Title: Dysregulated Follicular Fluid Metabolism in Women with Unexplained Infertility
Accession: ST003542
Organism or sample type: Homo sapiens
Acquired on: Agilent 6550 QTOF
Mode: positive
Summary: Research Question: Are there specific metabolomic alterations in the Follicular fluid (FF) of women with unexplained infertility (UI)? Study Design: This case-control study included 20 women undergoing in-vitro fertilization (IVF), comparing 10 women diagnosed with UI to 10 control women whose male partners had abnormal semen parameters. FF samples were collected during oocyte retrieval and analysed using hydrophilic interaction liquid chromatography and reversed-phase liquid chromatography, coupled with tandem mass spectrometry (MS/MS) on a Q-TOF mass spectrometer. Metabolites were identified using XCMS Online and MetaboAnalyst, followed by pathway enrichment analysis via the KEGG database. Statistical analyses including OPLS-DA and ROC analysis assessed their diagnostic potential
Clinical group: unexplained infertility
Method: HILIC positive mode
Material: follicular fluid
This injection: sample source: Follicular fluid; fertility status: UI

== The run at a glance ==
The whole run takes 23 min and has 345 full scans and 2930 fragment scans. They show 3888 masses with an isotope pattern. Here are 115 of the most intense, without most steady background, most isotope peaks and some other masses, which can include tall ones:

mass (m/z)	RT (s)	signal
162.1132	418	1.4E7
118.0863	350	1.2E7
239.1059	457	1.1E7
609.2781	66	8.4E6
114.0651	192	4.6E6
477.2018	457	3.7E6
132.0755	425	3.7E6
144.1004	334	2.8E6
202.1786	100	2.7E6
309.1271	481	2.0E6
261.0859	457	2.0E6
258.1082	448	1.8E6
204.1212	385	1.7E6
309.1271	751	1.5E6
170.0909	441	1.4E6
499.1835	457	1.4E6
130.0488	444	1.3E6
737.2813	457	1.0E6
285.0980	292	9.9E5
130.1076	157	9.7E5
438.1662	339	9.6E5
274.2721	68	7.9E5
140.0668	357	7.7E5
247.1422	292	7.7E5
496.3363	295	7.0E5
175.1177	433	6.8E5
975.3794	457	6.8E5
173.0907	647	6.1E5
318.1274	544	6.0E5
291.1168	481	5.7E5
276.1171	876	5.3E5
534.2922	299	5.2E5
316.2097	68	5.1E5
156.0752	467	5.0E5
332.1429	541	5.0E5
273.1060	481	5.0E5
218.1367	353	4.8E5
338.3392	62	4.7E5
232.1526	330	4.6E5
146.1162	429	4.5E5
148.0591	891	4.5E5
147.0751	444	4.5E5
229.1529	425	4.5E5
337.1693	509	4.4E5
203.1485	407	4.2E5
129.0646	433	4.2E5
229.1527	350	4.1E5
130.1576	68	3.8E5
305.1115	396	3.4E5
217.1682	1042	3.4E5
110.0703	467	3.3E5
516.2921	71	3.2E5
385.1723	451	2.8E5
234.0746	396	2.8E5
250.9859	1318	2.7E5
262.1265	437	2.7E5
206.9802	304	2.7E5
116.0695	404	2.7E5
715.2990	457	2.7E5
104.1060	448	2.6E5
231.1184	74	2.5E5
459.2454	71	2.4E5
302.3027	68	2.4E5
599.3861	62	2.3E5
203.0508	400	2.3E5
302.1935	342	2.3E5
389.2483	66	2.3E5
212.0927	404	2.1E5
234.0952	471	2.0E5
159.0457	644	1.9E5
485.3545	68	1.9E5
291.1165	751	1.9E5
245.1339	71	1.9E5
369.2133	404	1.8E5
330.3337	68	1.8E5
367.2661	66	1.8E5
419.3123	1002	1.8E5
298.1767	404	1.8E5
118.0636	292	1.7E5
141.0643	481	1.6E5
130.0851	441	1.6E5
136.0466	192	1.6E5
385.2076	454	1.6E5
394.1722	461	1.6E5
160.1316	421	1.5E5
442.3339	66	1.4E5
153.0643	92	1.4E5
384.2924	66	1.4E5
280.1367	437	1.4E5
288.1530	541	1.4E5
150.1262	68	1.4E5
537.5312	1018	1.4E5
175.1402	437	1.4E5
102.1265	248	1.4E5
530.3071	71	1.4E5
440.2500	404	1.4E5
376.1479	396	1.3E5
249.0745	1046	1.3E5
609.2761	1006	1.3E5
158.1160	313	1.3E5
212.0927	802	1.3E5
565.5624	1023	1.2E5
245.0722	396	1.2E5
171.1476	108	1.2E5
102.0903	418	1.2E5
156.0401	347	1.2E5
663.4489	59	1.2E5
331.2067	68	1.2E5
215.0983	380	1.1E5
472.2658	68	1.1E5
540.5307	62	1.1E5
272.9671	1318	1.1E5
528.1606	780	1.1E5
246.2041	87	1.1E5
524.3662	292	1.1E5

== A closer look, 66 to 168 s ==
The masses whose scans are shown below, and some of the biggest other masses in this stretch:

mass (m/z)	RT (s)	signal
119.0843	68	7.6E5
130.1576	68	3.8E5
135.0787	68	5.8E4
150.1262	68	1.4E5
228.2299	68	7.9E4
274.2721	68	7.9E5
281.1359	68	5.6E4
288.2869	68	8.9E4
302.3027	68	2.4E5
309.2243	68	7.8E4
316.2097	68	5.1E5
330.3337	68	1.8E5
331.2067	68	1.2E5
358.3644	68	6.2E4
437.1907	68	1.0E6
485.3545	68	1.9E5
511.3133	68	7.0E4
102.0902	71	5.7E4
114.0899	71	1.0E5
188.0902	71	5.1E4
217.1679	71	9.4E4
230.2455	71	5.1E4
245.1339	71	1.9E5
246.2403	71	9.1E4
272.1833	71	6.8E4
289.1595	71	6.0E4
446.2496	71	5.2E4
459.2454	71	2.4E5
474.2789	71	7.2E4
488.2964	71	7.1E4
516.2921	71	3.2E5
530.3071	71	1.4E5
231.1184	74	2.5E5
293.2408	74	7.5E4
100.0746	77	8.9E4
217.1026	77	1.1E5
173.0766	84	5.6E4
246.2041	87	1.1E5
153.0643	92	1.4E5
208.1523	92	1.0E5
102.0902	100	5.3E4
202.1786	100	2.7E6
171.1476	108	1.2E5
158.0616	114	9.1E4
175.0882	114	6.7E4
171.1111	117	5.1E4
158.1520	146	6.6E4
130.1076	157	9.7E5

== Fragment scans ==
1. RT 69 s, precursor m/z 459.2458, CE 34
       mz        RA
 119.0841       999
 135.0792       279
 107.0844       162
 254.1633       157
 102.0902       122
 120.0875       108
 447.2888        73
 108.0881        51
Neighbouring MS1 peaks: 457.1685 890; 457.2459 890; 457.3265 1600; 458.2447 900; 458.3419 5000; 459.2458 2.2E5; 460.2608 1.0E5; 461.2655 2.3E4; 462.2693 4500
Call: Low-mass fragments fit 119.0841 C9H11+, 107.0844 C8H11+.

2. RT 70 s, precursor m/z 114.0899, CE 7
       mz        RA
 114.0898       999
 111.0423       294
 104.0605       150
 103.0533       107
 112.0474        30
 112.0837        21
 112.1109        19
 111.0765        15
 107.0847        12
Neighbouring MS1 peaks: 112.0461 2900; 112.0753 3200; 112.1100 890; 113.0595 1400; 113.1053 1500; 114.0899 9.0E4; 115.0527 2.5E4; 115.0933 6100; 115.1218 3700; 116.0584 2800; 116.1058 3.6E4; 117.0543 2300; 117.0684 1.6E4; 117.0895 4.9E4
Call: No annotation.

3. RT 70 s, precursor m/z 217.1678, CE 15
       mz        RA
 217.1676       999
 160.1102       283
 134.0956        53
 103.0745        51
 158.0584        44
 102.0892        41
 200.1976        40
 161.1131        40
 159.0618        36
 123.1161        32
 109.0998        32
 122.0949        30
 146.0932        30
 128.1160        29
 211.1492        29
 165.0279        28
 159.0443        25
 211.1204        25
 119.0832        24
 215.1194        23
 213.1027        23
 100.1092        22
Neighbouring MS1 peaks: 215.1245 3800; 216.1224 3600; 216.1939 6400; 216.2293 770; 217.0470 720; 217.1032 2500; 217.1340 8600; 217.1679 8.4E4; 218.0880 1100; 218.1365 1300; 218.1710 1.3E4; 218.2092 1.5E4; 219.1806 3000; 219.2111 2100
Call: Low-mass fragments fit 160.1102 C11H14N+, 134.0956 C9H12N+, 123.1161 C9H15+, 122.0949 C8H12N+, 109.0998 C8H13+. Ranked ion formulas (unconfirmed): C14H21N2+ 0.29.

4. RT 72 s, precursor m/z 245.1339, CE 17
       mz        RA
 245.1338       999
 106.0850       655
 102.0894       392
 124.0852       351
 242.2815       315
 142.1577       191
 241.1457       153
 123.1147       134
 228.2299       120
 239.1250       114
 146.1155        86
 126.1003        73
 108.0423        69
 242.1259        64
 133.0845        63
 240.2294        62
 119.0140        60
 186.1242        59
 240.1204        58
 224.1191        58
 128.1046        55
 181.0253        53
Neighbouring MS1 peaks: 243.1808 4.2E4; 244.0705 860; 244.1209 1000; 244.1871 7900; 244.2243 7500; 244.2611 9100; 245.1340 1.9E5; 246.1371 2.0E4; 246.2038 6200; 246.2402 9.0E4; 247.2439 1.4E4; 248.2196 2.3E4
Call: Best ion formula, uncertain: C8H17N6O3+. Another ion of the same compound would help confirm this.
Peaks:
- 245.1338 C8H17N6O3+ precursor
- 124.0852 C6H10N3+ (C2H7N3O3 lost)
- 108.0423 C4H4N4+•
- 106.0850 C4H12NO2+ (C4H5N5O lost)

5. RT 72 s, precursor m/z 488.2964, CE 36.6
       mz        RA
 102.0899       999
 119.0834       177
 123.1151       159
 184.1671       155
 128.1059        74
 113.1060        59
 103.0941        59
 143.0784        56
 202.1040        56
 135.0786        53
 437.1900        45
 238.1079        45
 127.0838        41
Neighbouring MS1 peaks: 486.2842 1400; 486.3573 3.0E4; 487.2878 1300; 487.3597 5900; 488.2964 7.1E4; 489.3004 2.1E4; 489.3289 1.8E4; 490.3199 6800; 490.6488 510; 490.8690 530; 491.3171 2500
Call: Best ion formula, uncertain: C28H42NO6+.
Peaks:
- 184.1671 C11H22NO+
- 135.0786 C9H11O+
- 128.1059 C7H14NO+
- 123.1151 C9H15+
- 102.0899 C5H12NO+

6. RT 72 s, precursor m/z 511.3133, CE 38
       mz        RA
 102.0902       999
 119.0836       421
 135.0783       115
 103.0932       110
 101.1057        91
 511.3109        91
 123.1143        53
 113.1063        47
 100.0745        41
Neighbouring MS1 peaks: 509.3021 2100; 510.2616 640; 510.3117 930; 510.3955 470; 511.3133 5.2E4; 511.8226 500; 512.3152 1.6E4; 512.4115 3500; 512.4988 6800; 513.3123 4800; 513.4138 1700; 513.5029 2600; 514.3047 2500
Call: Low-mass fragments fit 119.0836 C9H11+, 101.1057 C5H13N2+.

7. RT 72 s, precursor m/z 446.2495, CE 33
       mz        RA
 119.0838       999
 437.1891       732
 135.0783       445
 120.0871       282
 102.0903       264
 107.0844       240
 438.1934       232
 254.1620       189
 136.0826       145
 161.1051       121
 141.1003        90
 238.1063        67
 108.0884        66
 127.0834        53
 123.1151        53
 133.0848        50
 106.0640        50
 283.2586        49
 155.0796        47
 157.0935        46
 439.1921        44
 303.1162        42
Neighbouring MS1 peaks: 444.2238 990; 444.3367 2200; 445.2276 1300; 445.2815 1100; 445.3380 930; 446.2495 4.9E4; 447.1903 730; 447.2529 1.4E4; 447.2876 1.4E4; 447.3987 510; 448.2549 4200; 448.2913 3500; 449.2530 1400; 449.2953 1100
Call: Low-mass fragments fit 161.1051 C10H13N2+, 123.1151 C9H15+, 119.0838 C9H11+, 107.0844 C8H11+.

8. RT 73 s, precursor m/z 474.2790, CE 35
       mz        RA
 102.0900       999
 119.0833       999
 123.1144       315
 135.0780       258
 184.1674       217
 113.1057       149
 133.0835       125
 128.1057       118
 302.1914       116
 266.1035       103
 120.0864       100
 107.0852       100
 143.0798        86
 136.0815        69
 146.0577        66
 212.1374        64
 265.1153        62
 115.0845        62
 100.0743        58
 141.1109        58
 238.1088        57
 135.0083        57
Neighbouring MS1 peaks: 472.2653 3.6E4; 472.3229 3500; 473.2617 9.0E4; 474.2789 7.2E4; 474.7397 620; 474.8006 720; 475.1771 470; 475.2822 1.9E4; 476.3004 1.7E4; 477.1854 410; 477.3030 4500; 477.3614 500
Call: Low-mass fragments fit 143.0798 C6H11N2O2+, 113.1057 C6H13N2+, 107.0852 C8H11+.

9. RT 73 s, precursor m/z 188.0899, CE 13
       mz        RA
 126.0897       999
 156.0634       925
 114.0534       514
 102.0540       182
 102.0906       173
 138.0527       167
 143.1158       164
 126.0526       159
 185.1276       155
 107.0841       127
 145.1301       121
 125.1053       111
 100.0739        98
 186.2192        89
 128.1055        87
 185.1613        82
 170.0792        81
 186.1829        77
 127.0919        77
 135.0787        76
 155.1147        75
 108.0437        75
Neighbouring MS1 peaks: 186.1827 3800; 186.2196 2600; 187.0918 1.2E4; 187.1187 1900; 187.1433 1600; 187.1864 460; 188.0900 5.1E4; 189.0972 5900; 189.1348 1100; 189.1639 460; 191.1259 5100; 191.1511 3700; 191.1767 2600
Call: Best ion formula, uncertain: C8H14NO4+.
Peaks:
- 170.0792 C8H12NO3+ (H2O lost)
- 156.0634 C7H10NO3+ (CH4O lost)
- 126.0897 C7H12NO+ (CH2O3 lost)
- 114.0534 C5H8NO2+ (C3H6O2 lost)
- 108.0437 C6H6NO+
- 102.0906 C5H12NO+ (C3H2O3 lost)
- 102.0540 C4H8NO2+ (C4H6O2 lost)
- 100.0739 C5H10NO+ (C3H4O3 lost)

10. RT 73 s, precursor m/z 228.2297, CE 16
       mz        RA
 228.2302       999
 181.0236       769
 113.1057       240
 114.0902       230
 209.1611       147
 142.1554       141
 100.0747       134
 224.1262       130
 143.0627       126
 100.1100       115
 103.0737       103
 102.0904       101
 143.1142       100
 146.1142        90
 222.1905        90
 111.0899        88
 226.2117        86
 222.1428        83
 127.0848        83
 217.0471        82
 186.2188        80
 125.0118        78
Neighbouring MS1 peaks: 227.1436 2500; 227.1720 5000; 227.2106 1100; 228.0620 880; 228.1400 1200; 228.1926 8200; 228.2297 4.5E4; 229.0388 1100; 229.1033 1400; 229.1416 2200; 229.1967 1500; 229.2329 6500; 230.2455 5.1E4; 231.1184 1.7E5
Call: Best ion formula, uncertain: C14H30NO+. This scan alone may not settle the call.

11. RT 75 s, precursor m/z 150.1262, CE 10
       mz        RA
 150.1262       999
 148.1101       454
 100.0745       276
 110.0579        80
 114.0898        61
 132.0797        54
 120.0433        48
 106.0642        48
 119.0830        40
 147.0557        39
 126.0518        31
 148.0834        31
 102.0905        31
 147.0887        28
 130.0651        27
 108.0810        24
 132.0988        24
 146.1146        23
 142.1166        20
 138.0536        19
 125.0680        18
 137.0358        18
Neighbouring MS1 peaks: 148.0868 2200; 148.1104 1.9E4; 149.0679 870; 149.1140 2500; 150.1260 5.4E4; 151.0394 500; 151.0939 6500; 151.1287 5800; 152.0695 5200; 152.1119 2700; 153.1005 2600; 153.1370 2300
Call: The ion is C10H16N+. This scan alone may not settle the call.

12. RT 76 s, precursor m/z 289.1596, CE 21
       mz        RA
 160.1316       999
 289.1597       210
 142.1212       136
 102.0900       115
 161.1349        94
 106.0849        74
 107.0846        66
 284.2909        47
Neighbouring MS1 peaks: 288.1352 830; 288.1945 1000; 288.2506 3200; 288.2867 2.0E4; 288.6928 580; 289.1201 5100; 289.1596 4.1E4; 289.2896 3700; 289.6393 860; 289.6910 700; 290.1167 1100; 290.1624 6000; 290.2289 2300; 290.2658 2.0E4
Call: Low-mass fragments fit 107.0846 C8H11+, 106.0849 C4H12NO2+.

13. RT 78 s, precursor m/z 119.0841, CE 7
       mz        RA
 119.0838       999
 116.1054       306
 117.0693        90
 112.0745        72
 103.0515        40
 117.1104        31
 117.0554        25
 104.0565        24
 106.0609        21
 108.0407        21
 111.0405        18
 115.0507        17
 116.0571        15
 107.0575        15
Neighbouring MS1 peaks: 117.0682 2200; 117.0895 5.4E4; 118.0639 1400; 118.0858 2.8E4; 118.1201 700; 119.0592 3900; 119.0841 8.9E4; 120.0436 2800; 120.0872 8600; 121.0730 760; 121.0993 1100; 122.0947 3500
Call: The ion is C9H11+. This scan alone may not settle the call.

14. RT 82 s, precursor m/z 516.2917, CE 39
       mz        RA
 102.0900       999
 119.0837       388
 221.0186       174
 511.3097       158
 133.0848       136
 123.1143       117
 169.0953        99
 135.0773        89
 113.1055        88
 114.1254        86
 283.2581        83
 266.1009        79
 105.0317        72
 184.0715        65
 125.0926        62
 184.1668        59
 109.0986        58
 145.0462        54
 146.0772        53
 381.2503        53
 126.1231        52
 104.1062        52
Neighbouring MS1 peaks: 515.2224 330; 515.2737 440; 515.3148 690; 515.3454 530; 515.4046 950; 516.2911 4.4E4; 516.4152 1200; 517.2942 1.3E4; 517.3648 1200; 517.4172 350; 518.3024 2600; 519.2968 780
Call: Low-mass fragments fit 119.0837 C9H11+, 113.1055 C6H13N2+, 104.1062 C5H14NO+.

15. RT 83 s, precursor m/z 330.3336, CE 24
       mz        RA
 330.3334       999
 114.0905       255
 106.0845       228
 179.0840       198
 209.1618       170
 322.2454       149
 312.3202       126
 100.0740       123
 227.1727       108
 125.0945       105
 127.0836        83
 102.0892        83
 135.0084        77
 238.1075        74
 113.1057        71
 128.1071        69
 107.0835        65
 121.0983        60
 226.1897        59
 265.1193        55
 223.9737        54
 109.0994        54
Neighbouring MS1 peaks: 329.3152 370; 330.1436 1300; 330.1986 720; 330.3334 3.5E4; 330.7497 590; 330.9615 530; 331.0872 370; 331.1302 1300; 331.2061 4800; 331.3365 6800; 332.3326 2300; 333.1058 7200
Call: Best ion formula, uncertain: C20H44NO2+.

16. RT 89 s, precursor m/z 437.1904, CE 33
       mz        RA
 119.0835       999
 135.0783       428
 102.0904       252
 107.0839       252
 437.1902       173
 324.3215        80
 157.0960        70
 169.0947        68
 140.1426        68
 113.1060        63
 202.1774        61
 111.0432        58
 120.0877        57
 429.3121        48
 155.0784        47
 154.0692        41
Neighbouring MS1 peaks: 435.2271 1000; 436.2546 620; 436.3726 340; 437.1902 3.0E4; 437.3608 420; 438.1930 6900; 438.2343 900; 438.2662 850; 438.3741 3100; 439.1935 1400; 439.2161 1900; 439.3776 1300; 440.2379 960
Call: Best ion formula, uncertain: C24H30NaO6+. Another ion of the same compound would help confirm this.

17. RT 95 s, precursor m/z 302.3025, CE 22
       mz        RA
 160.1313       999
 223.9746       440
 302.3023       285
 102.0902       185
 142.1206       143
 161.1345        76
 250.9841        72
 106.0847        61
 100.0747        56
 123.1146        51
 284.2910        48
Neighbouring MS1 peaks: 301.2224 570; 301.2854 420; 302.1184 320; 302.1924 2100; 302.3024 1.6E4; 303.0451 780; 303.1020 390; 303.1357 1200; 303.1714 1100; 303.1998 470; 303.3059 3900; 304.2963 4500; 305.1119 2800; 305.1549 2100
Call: Best ion formula, uncertain: C18H40NO2+. This scan alone may not settle the call.
Peaks:
- 302.3023 C18H40NO2+ precursor
- 284.2910 C18H38NO+ (H2O lost)
- 160.1313 C8H18NO2+ (C10H22 lost)
- 142.1206 C8H16NO+
- 106.0847 C4H12NO2+ (C14H28 lost)
- 102.0902 C5H12NO+
- 100.0747 C5H10NO+

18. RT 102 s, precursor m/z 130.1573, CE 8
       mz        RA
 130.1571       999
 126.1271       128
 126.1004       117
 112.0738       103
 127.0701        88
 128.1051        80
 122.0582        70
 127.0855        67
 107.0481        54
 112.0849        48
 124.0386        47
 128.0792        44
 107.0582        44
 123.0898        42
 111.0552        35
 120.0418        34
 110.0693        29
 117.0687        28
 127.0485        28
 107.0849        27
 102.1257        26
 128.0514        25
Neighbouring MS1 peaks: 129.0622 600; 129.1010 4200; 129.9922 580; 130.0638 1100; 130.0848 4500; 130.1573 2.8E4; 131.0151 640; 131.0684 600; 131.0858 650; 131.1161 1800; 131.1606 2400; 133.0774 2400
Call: Losses from the precursor: C2H4 to 102.1257.

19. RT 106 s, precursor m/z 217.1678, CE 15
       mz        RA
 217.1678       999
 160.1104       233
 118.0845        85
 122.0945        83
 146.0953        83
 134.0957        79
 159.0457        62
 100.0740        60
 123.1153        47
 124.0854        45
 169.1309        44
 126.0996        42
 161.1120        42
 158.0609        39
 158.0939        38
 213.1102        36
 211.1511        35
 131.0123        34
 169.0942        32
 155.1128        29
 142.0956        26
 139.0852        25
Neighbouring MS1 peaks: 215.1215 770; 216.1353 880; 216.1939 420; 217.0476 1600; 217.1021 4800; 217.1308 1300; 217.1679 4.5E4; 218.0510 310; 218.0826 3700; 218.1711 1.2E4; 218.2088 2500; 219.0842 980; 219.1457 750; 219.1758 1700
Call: Losses from the precursor: C3H9N to 158.0939. Low-mass fragments fit 160.1104 C11H14N+, 146.0953 C10H12N+, 134.0957 C9H12N+, 123.1153 C9H15+, 122.0945 C8H12N+.

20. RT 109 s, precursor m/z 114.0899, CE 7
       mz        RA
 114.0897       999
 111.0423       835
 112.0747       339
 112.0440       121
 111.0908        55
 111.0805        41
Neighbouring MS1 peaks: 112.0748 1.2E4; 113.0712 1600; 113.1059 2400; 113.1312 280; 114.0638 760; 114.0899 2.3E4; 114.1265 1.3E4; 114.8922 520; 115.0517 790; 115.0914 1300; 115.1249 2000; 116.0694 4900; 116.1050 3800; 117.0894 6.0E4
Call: This mass peaks at the same time as that of scan 10, which has this ion among its fragments, so it may be a piece formed before the scan. From this scan alone: The ion is C6H12NO+. May be an in-source fragment.

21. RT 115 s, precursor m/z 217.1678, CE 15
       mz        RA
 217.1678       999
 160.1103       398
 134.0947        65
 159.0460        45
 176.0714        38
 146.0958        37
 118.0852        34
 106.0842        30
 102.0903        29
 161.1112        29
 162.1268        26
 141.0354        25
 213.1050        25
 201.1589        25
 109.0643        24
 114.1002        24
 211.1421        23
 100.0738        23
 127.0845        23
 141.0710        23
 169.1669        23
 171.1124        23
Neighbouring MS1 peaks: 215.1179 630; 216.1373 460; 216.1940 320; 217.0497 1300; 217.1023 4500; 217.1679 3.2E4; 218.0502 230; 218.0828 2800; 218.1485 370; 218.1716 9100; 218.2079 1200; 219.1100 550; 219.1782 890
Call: Low-mass fragments fit 162.1268 C11H16N+, 160.1103 C11H14N+, 146.0958 C10H12N+, 134.0947 C9H12N+. Ranked ion formulas (unconfirmed): C14H21N2+ 0.21.

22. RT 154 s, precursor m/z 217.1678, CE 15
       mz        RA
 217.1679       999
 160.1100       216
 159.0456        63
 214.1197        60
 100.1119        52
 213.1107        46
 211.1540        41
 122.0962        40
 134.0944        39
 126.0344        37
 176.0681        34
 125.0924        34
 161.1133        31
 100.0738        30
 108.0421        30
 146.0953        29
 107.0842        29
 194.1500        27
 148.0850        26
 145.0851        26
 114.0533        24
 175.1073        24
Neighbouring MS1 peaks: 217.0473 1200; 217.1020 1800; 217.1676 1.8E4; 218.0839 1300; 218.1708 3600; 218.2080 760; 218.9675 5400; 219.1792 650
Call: Low-mass fragments fit 160.1100 C11H14N+, 146.0953 C10H12N+, 145.0851 C7H13O3+, 134.0944 C9H12N+, 122.0962 C8H12N+, 107.0842 C8H11+, 100.1119 C6H14N+. Ranked ion formulas (unconfirmed): C14H21N2+ 0.23.

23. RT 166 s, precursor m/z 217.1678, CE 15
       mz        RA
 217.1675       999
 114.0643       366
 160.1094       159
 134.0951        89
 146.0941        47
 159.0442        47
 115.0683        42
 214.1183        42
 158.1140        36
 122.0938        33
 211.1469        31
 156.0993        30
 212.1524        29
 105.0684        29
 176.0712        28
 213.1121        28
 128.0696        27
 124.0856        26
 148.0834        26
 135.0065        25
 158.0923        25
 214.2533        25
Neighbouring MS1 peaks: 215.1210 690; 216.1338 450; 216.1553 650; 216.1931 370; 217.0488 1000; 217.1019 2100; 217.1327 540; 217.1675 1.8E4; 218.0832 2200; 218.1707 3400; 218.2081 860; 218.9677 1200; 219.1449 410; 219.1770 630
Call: Low-mass fragments fit 134.0951 C9H12N+, 105.0684 C8H9+.

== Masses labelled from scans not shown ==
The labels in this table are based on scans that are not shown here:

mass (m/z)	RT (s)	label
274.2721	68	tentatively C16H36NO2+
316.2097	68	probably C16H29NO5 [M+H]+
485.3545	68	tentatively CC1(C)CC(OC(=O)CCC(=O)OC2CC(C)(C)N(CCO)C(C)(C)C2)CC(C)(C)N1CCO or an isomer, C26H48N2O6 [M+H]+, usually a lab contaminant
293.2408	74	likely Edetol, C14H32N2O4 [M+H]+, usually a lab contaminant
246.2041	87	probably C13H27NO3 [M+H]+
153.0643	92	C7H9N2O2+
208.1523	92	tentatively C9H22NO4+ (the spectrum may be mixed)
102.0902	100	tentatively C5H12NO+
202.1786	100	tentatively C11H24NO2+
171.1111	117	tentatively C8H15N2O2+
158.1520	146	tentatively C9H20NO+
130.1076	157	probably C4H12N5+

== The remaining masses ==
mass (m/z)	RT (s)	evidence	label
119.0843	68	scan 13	probably C9H11+
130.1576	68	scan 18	unlabelled
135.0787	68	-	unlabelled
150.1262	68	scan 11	probably C10H16N+
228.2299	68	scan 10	tentatively C14H30NO+
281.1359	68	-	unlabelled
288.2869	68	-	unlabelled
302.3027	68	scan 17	tentatively C18H40NO2+
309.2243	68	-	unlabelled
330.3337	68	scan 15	tentatively C20H44NO2+
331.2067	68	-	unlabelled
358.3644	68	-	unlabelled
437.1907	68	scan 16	tentatively C24H30NaO6+
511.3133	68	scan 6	unlabelled
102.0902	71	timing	probably an in-source fragment of the molecule that gives 302.3027 (tentatively C18H40NO2+)
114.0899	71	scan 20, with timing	C6H12NO+, probably an in-source fragment of the molecule that gives 330.3337 (tentatively C20H44NO2+)
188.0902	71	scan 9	tentatively C8H14NO4+
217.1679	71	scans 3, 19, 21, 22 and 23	unlabelled
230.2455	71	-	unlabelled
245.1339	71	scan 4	tentatively C8H17N6O3+
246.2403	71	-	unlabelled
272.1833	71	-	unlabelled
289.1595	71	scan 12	unlabelled
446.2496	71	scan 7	unlabelled
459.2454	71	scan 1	unlabelled
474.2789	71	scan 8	unlabelled
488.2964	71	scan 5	tentatively C28H42NO6+
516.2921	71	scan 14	unlabelled
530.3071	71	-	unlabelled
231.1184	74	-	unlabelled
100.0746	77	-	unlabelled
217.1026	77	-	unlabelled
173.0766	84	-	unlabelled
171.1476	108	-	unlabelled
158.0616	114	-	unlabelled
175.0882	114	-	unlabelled